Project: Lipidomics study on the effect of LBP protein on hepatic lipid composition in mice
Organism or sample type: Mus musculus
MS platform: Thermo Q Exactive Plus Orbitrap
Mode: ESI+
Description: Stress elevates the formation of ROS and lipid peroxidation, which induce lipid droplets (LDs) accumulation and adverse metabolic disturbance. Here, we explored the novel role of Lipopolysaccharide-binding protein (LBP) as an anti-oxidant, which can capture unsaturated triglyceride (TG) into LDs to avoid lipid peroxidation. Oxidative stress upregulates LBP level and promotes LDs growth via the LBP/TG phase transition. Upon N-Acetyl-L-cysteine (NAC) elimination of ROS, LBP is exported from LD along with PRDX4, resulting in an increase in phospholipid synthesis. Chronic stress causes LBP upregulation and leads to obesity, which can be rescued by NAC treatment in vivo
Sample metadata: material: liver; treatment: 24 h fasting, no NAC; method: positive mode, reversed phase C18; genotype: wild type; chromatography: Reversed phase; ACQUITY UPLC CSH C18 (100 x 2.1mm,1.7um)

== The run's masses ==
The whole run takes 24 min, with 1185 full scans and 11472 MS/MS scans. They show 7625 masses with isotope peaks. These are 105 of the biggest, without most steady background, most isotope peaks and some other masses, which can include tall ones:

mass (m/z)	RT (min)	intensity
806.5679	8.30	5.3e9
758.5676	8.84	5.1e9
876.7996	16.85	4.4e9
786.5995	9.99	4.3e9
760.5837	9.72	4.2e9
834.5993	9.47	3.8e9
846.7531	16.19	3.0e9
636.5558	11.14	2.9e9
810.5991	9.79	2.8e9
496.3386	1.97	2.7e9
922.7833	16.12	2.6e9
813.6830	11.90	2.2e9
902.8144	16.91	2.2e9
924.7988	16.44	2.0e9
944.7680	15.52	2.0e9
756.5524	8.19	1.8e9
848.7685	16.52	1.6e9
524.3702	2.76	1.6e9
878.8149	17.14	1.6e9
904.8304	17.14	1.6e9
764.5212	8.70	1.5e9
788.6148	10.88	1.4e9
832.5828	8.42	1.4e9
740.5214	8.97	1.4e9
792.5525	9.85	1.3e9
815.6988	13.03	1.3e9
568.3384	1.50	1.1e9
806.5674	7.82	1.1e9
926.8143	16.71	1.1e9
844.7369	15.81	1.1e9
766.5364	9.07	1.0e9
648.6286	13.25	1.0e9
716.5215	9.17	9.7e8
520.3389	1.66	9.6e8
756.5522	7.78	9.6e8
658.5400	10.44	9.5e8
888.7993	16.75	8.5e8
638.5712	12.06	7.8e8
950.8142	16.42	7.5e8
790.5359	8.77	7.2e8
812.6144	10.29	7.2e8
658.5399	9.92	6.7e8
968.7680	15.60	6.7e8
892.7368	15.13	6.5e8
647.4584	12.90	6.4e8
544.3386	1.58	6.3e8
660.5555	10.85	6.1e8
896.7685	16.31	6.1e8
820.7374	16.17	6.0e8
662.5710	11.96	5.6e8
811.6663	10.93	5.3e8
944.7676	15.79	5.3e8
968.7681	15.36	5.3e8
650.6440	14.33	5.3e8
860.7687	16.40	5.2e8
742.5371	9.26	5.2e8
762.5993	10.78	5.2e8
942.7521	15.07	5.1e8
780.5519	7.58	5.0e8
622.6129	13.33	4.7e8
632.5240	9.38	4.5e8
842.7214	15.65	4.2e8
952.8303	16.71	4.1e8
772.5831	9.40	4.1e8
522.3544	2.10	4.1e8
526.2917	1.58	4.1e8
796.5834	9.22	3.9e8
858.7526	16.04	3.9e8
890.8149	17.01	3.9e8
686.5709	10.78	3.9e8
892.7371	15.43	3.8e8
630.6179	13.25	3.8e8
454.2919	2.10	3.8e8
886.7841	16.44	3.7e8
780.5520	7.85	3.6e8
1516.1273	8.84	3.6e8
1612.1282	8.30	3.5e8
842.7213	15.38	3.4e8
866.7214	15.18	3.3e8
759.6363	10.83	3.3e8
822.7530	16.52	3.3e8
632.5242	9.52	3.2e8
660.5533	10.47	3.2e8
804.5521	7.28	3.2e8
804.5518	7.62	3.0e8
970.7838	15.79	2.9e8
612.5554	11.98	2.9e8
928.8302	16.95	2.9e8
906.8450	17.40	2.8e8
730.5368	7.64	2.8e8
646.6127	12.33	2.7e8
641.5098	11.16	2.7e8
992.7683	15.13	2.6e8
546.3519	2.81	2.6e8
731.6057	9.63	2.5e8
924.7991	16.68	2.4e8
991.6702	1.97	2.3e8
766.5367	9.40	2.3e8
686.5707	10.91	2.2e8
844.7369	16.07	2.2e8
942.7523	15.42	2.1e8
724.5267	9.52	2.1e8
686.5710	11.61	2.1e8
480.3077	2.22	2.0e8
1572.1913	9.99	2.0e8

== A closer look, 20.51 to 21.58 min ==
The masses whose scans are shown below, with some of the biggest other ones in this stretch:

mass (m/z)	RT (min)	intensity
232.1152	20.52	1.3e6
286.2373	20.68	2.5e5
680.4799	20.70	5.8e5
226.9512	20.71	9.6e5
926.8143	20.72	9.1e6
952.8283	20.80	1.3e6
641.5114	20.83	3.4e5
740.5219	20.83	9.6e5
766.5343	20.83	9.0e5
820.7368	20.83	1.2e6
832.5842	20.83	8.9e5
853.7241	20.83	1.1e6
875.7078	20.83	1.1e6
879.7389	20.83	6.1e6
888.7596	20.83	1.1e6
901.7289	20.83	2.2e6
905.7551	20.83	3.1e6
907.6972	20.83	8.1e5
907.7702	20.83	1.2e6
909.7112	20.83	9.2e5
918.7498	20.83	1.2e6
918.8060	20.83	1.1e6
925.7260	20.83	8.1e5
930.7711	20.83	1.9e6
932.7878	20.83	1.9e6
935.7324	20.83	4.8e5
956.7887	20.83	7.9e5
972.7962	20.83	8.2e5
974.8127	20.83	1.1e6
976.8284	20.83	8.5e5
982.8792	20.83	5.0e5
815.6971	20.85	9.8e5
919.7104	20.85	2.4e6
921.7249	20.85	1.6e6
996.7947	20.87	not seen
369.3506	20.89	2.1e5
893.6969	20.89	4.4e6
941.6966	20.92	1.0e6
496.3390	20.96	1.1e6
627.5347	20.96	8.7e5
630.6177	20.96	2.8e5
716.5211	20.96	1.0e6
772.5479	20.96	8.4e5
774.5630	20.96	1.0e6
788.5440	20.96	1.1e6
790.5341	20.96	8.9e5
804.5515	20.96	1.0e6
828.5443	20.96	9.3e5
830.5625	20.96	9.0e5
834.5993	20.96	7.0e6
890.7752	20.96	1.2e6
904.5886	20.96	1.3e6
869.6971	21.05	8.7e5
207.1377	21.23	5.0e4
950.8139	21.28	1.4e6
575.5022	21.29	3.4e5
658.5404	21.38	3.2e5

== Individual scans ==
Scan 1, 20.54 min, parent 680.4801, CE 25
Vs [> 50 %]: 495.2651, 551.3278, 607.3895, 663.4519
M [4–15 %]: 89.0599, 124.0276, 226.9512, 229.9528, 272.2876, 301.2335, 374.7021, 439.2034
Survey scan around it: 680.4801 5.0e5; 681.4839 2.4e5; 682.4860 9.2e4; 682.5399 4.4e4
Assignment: Likely Tris(2,4-di-tert-butylphenyl)phosphate, CC(C)(C)c1ccc(OP(=O)(Oc2ccc(C(C)(C)C)cc2C(C)(C)C)Oc2ccc(C(C)(C)C)cc2C(C)(C)C)c(C(C)(C)C)c1 or a close isomer (C42H63O4P, [M+NH4]+). Confidence 0.76.
Annotated peaks:
439.2034: C26H32O4P+
495.2651: C30H40O4P+
551.3278: C34H48O4P+
607.3895: C38H56O4P+
Chance of each structure for C42H63O4P [M+NH4]+:
Tris(2,4-di-tert-butylphenyl)phosphate, CC(C)(C)c1ccc(OP(=O)(Oc2ccc(C(C)(C)C)cc2C(C)(C)C)Oc2ccc(C(C)(C)C)cc2C(C)(C)C)c(C(C)(C)C)c1: 36%
tris(3,5-ditert-butylphenyl) phosphate, CC(C)(C)c1cc(OP(=O)(Oc2cc(C(C)(C)C)cc(C(C)(C)C)c2)Oc2cc(C(C)(C)C)cc(C(C)(C)C)c2)cc(C(C)(C)C)c1: 4%
none of these: 60%

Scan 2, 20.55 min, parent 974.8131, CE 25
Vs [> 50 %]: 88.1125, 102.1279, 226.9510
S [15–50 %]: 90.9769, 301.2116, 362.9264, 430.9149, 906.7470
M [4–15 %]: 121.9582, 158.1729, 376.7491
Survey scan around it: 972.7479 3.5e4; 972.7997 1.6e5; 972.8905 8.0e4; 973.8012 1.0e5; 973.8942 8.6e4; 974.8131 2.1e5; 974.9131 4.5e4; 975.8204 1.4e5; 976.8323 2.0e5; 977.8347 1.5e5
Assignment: Reads as salt cluster ion. Confidence 0.61.

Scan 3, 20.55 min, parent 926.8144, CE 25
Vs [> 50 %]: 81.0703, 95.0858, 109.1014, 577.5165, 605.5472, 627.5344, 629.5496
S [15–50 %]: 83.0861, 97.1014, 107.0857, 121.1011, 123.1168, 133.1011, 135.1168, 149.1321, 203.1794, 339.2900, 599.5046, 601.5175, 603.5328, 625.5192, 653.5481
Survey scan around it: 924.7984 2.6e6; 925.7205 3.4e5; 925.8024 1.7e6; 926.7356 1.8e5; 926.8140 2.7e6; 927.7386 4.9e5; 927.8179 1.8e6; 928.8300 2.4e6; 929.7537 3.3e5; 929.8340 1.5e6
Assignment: Level 3: TG 56:5 | C59H104O6 | [M+NH4]+.
Annotated peaks:
81.0703: C6H9+
83.0861: C6H11+
95.0858: C7H11+
97.1014: C7H13+
107.0857: C8H11+
109.1014: C8H13+
121.1011: C9H13+
123.1168: C9H15+
133.1011: C10H13+
135.1168: C10H15+
149.1321: C11H17+
203.1794: C15H23+
339.2900: C21H39O3+
599.5046: C39H67O4+
601.5175: C39H69O4+
625.5192: C41H69O4+
627.5344: C41H71O4+
629.5496: C41H73O4+

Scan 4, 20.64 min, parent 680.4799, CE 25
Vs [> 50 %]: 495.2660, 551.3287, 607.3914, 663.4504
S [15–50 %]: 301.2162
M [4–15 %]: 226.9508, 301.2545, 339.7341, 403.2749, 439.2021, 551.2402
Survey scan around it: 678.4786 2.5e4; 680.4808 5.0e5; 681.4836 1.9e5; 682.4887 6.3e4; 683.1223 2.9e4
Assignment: Likely Tris(2,4-di-tert-butylphenyl)phosphate, CC(C)(C)c1ccc(OP(=O)(Oc2ccc(C(C)(C)C)cc2C(C)(C)C)Oc2ccc(C(C)(C)C)cc2C(C)(C)C)c(C(C)(C)C)c1 or a close isomer (C42H63O4P, [M+NH4]+). Confidence 0.75. Class: Organic phosphoric acids and derivatives.
Annotated peaks:
301.2545: C21H33O+
495.2660: C30H40O4P+
551.3287: C34H48O4P+
607.3914: C38H56O4P+
Chance of each structure for C42H63O4P [M+NH4]+:
Tris(2,4-di-tert-butylphenyl)phosphate, CC(C)(C)c1ccc(OP(=O)(Oc2ccc(C(C)(C)C)cc2C(C)(C)C)Oc2ccc(C(C)(C)C)cc2C(C)(C)C)c(C(C)(C)C)c1: 36%
tris(3,5-ditert-butylphenyl) phosphate, CC(C)(C)c1cc(OP(=O)(Oc2cc(C(C)(C)C)cc(C(C)(C)C)c2)Oc2cc(C(C)(C)C)cc(C(C)(C)C)c2)cc(C(C)(C)C)c1: 4%
none of these: 60%

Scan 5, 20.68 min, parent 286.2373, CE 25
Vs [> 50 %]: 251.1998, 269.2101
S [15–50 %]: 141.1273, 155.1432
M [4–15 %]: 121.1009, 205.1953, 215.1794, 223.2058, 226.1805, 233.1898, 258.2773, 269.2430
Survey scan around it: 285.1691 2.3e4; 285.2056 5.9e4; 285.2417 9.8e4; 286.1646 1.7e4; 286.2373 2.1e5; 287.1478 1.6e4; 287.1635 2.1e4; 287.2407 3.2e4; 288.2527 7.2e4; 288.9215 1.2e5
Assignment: Ion C16H32NO3+, likely [M+NH4]+ of C16H28O3; structure open.

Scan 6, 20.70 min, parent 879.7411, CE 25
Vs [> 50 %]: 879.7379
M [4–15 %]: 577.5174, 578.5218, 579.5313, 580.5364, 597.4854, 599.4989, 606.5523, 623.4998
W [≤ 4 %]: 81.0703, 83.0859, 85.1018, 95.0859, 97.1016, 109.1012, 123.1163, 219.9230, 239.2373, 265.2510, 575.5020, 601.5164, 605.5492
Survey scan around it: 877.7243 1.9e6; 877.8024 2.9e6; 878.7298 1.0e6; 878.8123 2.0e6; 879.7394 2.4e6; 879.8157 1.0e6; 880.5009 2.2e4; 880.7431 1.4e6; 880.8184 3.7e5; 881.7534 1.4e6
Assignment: Composition C55H100NaO6+; not identified further. Confidence 0.95. Class: Glycerolipids. This scan alone may not settle the call.
Annotated peaks:
81.0703: C6H9+
83.0859: C6H11+
85.1018: C6H13+
95.0859: C7H11+
97.1016: C7H13+
109.1012: C8H13+
123.1163: C9H15+
239.2373: C16H31O+
265.2510: C16H34NaO+
577.5174: C35H70NaO4+
579.5313: C35H72NaO4+
597.4854: C37H66NaO4+
601.5164: C37H70NaO4+
623.4998: C39H68NaO4+
879.7379: C55H100NaO6+ (precursor)

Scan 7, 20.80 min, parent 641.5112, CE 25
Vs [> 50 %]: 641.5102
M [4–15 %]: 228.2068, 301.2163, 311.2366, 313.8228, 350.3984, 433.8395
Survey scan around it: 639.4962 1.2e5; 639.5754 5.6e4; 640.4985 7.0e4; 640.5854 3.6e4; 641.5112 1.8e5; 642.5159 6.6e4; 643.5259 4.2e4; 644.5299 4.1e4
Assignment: Composition C39H70NaO5+; not identified further. This ion alone may not settle the call.

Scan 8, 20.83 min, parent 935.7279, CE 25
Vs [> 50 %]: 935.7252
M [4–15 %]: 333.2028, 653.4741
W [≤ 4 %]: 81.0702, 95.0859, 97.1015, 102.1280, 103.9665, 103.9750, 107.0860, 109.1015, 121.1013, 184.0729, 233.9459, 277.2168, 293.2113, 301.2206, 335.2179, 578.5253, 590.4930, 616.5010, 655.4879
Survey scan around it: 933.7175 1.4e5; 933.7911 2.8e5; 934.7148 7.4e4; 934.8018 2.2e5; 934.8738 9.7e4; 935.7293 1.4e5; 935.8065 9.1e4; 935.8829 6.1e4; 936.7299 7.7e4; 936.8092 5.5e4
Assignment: Small ions: 121.1013 C9H13+, 109.1015 C8H13+, 107.0860 C8H11+, 102.1280 C6H16N+, 97.1015 C7H13+, 95.0859 C7H11+, 81.0702 C6H9+. No formula scored well. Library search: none. The spectrum may be mixed.

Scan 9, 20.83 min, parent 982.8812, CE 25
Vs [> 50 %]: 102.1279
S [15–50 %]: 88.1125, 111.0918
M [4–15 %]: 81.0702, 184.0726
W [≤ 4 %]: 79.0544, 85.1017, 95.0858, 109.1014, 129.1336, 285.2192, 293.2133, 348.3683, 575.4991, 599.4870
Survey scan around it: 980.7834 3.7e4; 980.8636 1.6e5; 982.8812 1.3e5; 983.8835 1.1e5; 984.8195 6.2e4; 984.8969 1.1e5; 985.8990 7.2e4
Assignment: Tentative composition C63H116NO6+. This scan alone may not settle the call. Confidence 0.74.
Annotated peaks:
81.0702: C6H9+

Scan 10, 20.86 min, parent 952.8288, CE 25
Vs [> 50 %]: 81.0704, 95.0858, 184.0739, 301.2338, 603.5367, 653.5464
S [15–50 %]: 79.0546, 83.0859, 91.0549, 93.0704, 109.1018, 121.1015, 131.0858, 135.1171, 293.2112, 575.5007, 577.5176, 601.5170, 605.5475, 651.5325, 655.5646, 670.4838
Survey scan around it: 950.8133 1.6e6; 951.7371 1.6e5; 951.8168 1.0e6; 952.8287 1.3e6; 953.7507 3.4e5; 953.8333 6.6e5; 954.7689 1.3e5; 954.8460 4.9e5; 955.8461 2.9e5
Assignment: Precursor ion composition C61H110NO6+; no structure assigned.
Annotated peaks:
79.0546: C6H7+
81.0704: C6H9+
83.0859: C6H11+
91.0549: C7H7+
93.0704: C7H9+
95.0858: C7H11+
109.1018: C8H13+
121.1015: C9H13+
131.0858: C10H11+
135.1171: C10H15+
293.2112: C18H29O3+
577.5176: C37H69O4+
603.5367: C39H71O4+
655.5646: C43H75O4+

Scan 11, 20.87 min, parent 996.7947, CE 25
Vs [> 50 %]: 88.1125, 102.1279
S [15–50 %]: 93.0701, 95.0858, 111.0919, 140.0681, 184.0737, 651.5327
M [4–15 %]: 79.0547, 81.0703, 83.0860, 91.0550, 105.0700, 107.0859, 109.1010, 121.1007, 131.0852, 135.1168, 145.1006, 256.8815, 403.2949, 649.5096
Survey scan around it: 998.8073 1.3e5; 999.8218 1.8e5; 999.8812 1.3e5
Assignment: Tentative composition C63H107NNaO6+. This ion alone may not settle the call. Confidence 0.54.
Annotated peaks:
79.0547: C6H7+
81.0703: C6H9+
83.0860: C6H11+
88.1125: C5H14N+
91.0550: C7H7+
93.0701: C7H9+
95.0858: C7H11+
102.1279: C6H16N+
105.0700: C8H9+
107.0859: C8H11+
109.1010: C8H13+
121.1007: C9H13+
131.0852: C10H11+
135.1168: C10H15+
140.0681: C5H11NNaO2+
145.1006: C11H13+
651.5327: C41H72NaO4+

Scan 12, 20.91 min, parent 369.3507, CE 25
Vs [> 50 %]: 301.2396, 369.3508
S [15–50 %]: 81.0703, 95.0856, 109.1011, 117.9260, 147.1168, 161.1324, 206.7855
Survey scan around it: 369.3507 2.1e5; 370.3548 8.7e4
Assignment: Tentative composition C27H45+. Confidence 0.72.
Annotated peaks:
81.0703: C6H9+
95.0856: C7H11+
109.1011: C8H13+
147.1168: C11H15+
161.1324: C12H17+
369.3508: C27H45+ (precursor)

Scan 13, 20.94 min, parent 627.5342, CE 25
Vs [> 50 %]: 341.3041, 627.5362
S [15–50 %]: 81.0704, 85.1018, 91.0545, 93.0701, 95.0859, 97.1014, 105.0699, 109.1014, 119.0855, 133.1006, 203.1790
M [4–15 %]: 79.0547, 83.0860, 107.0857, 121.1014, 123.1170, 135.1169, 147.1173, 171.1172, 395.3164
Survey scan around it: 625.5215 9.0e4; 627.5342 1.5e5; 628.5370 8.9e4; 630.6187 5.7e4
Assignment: Ion C41H71O4+, likely [M+H-H2O]+ of C41H72O5; structure open. Confidence 0.92. Class: Glycerolipids.
Annotated peaks:
79.0547: C6H7+
81.0704: C6H9+
83.0860: C6H11+
85.1018: C6H13+
91.0545: C7H7+
93.0701: C7H9+
95.0859: C7H11+
97.1014: C7H13+
105.0699: C8H9+
107.0857: C8H11+
109.1014: C8H13+
119.0855: C9H11+
121.1014: C9H13+
123.1170: C9H15+
133.1006: C10H13+
135.1169: C10H15+
147.1173: C11H15+
171.1172: C13H15+
203.1790: C15H23+
341.3041: C21H41O3+
395.3164: C24H43O4+
627.5362: C41H71O4+ (precursor)

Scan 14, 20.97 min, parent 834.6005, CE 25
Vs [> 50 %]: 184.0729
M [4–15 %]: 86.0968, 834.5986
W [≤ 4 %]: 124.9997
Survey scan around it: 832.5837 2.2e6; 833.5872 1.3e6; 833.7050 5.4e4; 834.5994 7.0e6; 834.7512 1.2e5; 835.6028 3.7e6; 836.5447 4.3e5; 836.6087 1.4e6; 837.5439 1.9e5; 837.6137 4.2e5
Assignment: Ion C48H85NO8P+, likely [M+H]+ of C48H84NO8P; structure open. Confidence 1.00. Class: Glycerophospholipids.
Annotated peaks:
86.0968: C5H12N+
184.0729: C5H15NO4P+
834.5986: C48H85NO8P+ (precursor)

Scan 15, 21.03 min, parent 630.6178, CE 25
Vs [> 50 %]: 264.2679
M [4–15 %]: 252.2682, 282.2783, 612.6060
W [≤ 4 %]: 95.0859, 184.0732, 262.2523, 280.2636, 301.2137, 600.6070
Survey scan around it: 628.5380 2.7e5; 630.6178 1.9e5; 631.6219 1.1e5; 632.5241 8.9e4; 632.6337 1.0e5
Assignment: ceramide; Cer 18:1;O2/24:1; C42H81NO3; [M+H-H2O]+.
Annotated peaks:
252.2682: C17H34N+

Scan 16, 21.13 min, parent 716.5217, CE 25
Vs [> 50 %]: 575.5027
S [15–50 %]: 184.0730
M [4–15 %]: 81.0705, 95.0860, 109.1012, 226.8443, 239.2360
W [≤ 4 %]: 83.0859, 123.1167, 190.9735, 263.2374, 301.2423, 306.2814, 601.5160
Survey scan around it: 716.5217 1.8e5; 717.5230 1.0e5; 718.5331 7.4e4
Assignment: Composition C39H75NO8P+; not identified further. Confidence 1.00.
Annotated peaks:
81.0705: C6H9+
95.0860: C7H11+
109.1012: C8H13+
184.0730: C5H15NO4P+
575.5027: C37H67O4+

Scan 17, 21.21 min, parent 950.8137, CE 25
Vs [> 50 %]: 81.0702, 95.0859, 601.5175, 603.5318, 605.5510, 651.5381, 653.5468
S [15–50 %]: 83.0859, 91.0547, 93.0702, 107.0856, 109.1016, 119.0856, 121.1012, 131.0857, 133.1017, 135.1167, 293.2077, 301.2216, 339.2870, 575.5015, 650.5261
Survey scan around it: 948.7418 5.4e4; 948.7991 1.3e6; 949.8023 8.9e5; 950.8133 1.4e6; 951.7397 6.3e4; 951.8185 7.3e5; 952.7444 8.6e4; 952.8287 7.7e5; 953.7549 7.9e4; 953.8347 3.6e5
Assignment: triacylglycerol; TG 58:7; C61H104O6; [M+NH4]+.
Annotated peaks:
81.0702: C6H9+
83.0859: C6H11+
91.0547: C7H7+
93.0702: C7H9+
95.0859: C7H11+
107.0856: C8H11+
109.1016: C8H13+
119.0856: C9H11+
121.1012: C9H13+
131.0857: C10H11+
133.1017: C10H13+
135.1167: C10H15+
601.5175: C39H69O4+
605.5510: C39H73O4+
650.5261: C43H70O4+•
651.5381: C43H71O4+

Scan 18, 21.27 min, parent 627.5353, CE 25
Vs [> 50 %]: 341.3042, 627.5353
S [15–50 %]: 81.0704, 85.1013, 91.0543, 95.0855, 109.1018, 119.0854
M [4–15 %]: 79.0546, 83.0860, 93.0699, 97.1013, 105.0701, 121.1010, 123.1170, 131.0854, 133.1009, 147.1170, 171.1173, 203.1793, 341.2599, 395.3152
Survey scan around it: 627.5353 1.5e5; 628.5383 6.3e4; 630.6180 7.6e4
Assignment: Ion C41H71O4+, likely [M+H-H2O]+ of C41H72O5; structure open. Confidence 0.91. Class: Glycerolipids.
Annotated peaks:
79.0546: C6H7+
81.0704: C6H9+
83.0860: C6H11+
85.1013: C6H13+
91.0543: C7H7+
93.0699: C7H9+
95.0855: C7H11+
97.1013: C7H13+
105.0701: C8H9+
109.1018: C8H13+
119.0854: C9H11+
121.1010: C9H13+
123.1170: C9H15+
131.0854: C10H11+
133.1009: C10H13+
147.1170: C11H15+
171.1173: C13H15+
203.1793: C15H23+
341.3042: C21H41O3+
395.3152: C24H43O4+
627.5353: C41H71O4+ (precursor)

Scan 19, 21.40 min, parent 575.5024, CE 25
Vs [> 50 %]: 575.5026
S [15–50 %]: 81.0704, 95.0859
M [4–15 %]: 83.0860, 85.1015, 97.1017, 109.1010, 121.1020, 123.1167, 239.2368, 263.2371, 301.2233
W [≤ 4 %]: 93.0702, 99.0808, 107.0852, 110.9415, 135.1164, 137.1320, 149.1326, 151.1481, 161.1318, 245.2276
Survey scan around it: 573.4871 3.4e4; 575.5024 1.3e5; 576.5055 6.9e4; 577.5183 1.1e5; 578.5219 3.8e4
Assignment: Composition C37H67O4+; not identified further. Confidence 1.00. Class: Glycerolipids.
Annotated peaks:
81.0704: C6H9+
83.0860: C6H11+
85.1015: C6H13+
93.0702: C7H9+
95.0859: C7H11+
97.1017: C7H13+
99.0808: C6H11O+
107.0852: C8H11+
109.1010: C8H13+
121.1020: C9H13+
123.1167: C9H15+
135.1164: C10H15+
137.1320: C10H17+
149.1326: C11H17+
151.1481: C11H19+
161.1318: C12H17+
239.2368: C16H31O+
245.2276: C18H29+
263.2371: C18H31O+
575.5026: C37H67O4+ (precursor)

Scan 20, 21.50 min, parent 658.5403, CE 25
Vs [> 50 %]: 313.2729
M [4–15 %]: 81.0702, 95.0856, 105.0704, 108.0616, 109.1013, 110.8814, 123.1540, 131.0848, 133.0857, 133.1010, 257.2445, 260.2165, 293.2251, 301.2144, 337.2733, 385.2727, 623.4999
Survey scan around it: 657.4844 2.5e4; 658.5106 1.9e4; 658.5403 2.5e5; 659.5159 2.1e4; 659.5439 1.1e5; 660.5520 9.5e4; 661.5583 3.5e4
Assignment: Lipid: DG 16:0_22:6 (C41H68O5, [M+NH4]+).
Annotated peaks:
81.0702: C6H9+
95.0856: C7H11+
105.0704: C8H9+
109.1013: C8H13+
131.0848: C10H11+
133.1010: C10H13+
337.2733: C21H37O3+

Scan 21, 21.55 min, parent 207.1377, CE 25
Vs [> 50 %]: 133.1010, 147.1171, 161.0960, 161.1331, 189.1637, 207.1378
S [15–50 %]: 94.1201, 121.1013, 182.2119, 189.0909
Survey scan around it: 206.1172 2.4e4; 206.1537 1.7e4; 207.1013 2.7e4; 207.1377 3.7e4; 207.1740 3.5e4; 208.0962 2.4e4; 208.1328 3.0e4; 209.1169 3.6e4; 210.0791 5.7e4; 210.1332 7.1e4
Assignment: Composition C13H19O2+; not identified further. Confidence 0.98. The spectrum may be mixed.
Annotated peaks:
121.1013: C9H13+
133.1010: C10H13+
147.1171: C11H15+
161.0960: C11H13O+
161.1331: C12H17+
207.1378: C13H19O2+ (precursor)

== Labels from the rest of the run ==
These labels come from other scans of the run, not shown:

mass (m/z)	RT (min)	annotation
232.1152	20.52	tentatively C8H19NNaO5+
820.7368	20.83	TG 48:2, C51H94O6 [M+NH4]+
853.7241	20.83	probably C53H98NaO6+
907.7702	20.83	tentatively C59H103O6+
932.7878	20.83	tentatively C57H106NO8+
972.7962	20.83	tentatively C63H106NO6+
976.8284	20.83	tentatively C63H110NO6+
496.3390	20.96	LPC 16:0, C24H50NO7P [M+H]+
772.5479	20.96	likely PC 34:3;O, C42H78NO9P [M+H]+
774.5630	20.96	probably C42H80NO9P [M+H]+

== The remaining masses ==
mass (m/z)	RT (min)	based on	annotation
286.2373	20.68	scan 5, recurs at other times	probably C16H28O3 [M+NH4]+ (perhaps background, or a peak's tail)
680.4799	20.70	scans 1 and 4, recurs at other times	likely Tris(2,4-di-tert-butylphenyl)phosphate or an isomer, C42H63O4P [M+NH4]+, usually a lab contaminant (perhaps background, or a peak's tail)
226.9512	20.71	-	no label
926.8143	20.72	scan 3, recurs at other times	TG 56:5, C59H104O6 [M+NH4]+ (perhaps background, or a peak's tail)
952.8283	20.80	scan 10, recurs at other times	C61H110NO6+ (perhaps background, or a peak's tail)
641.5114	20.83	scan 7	probably C39H70NaO5+
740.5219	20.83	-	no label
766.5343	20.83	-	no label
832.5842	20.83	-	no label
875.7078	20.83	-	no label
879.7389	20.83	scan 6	probably C55H100NaO6+
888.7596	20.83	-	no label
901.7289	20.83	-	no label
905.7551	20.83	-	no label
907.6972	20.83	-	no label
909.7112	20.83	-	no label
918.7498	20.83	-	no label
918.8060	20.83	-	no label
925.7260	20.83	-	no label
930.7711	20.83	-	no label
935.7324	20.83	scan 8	no label
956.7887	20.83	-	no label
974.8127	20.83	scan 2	probably a salt cluster ion
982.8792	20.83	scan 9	tentatively C63H116NO6+
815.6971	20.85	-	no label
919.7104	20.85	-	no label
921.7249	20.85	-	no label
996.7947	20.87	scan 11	tentatively C63H107NNaO6+ (not in the survey scan, so doubtful)
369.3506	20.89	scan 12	tentatively C27H45+
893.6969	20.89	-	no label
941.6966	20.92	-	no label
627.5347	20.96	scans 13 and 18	probably C41H72O5 [M+H-H2O]+
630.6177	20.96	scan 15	Cer 18:1;O2/24:1, C42H81NO3 [M+H-H2O]+
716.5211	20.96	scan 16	C39H75NO8P+
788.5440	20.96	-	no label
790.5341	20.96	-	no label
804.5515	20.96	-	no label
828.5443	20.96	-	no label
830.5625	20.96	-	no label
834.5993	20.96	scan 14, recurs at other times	probably C48H84NO8P [M+H]+ (perhaps background, or a peak's tail)
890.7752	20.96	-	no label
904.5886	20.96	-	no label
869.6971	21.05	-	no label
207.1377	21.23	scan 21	C13H19O2+ (the spectrum may be mixed)
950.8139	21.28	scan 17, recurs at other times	TG 58:7, C61H104O6 [M+NH4]+ (perhaps background, or a peak's tail)
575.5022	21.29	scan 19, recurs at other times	C37H67O4+ (perhaps background, or a peak's tail)
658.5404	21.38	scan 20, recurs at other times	DG 16:0_22:6, C41H68O5 [M+NH4]+ (perhaps background, or a peak's tail)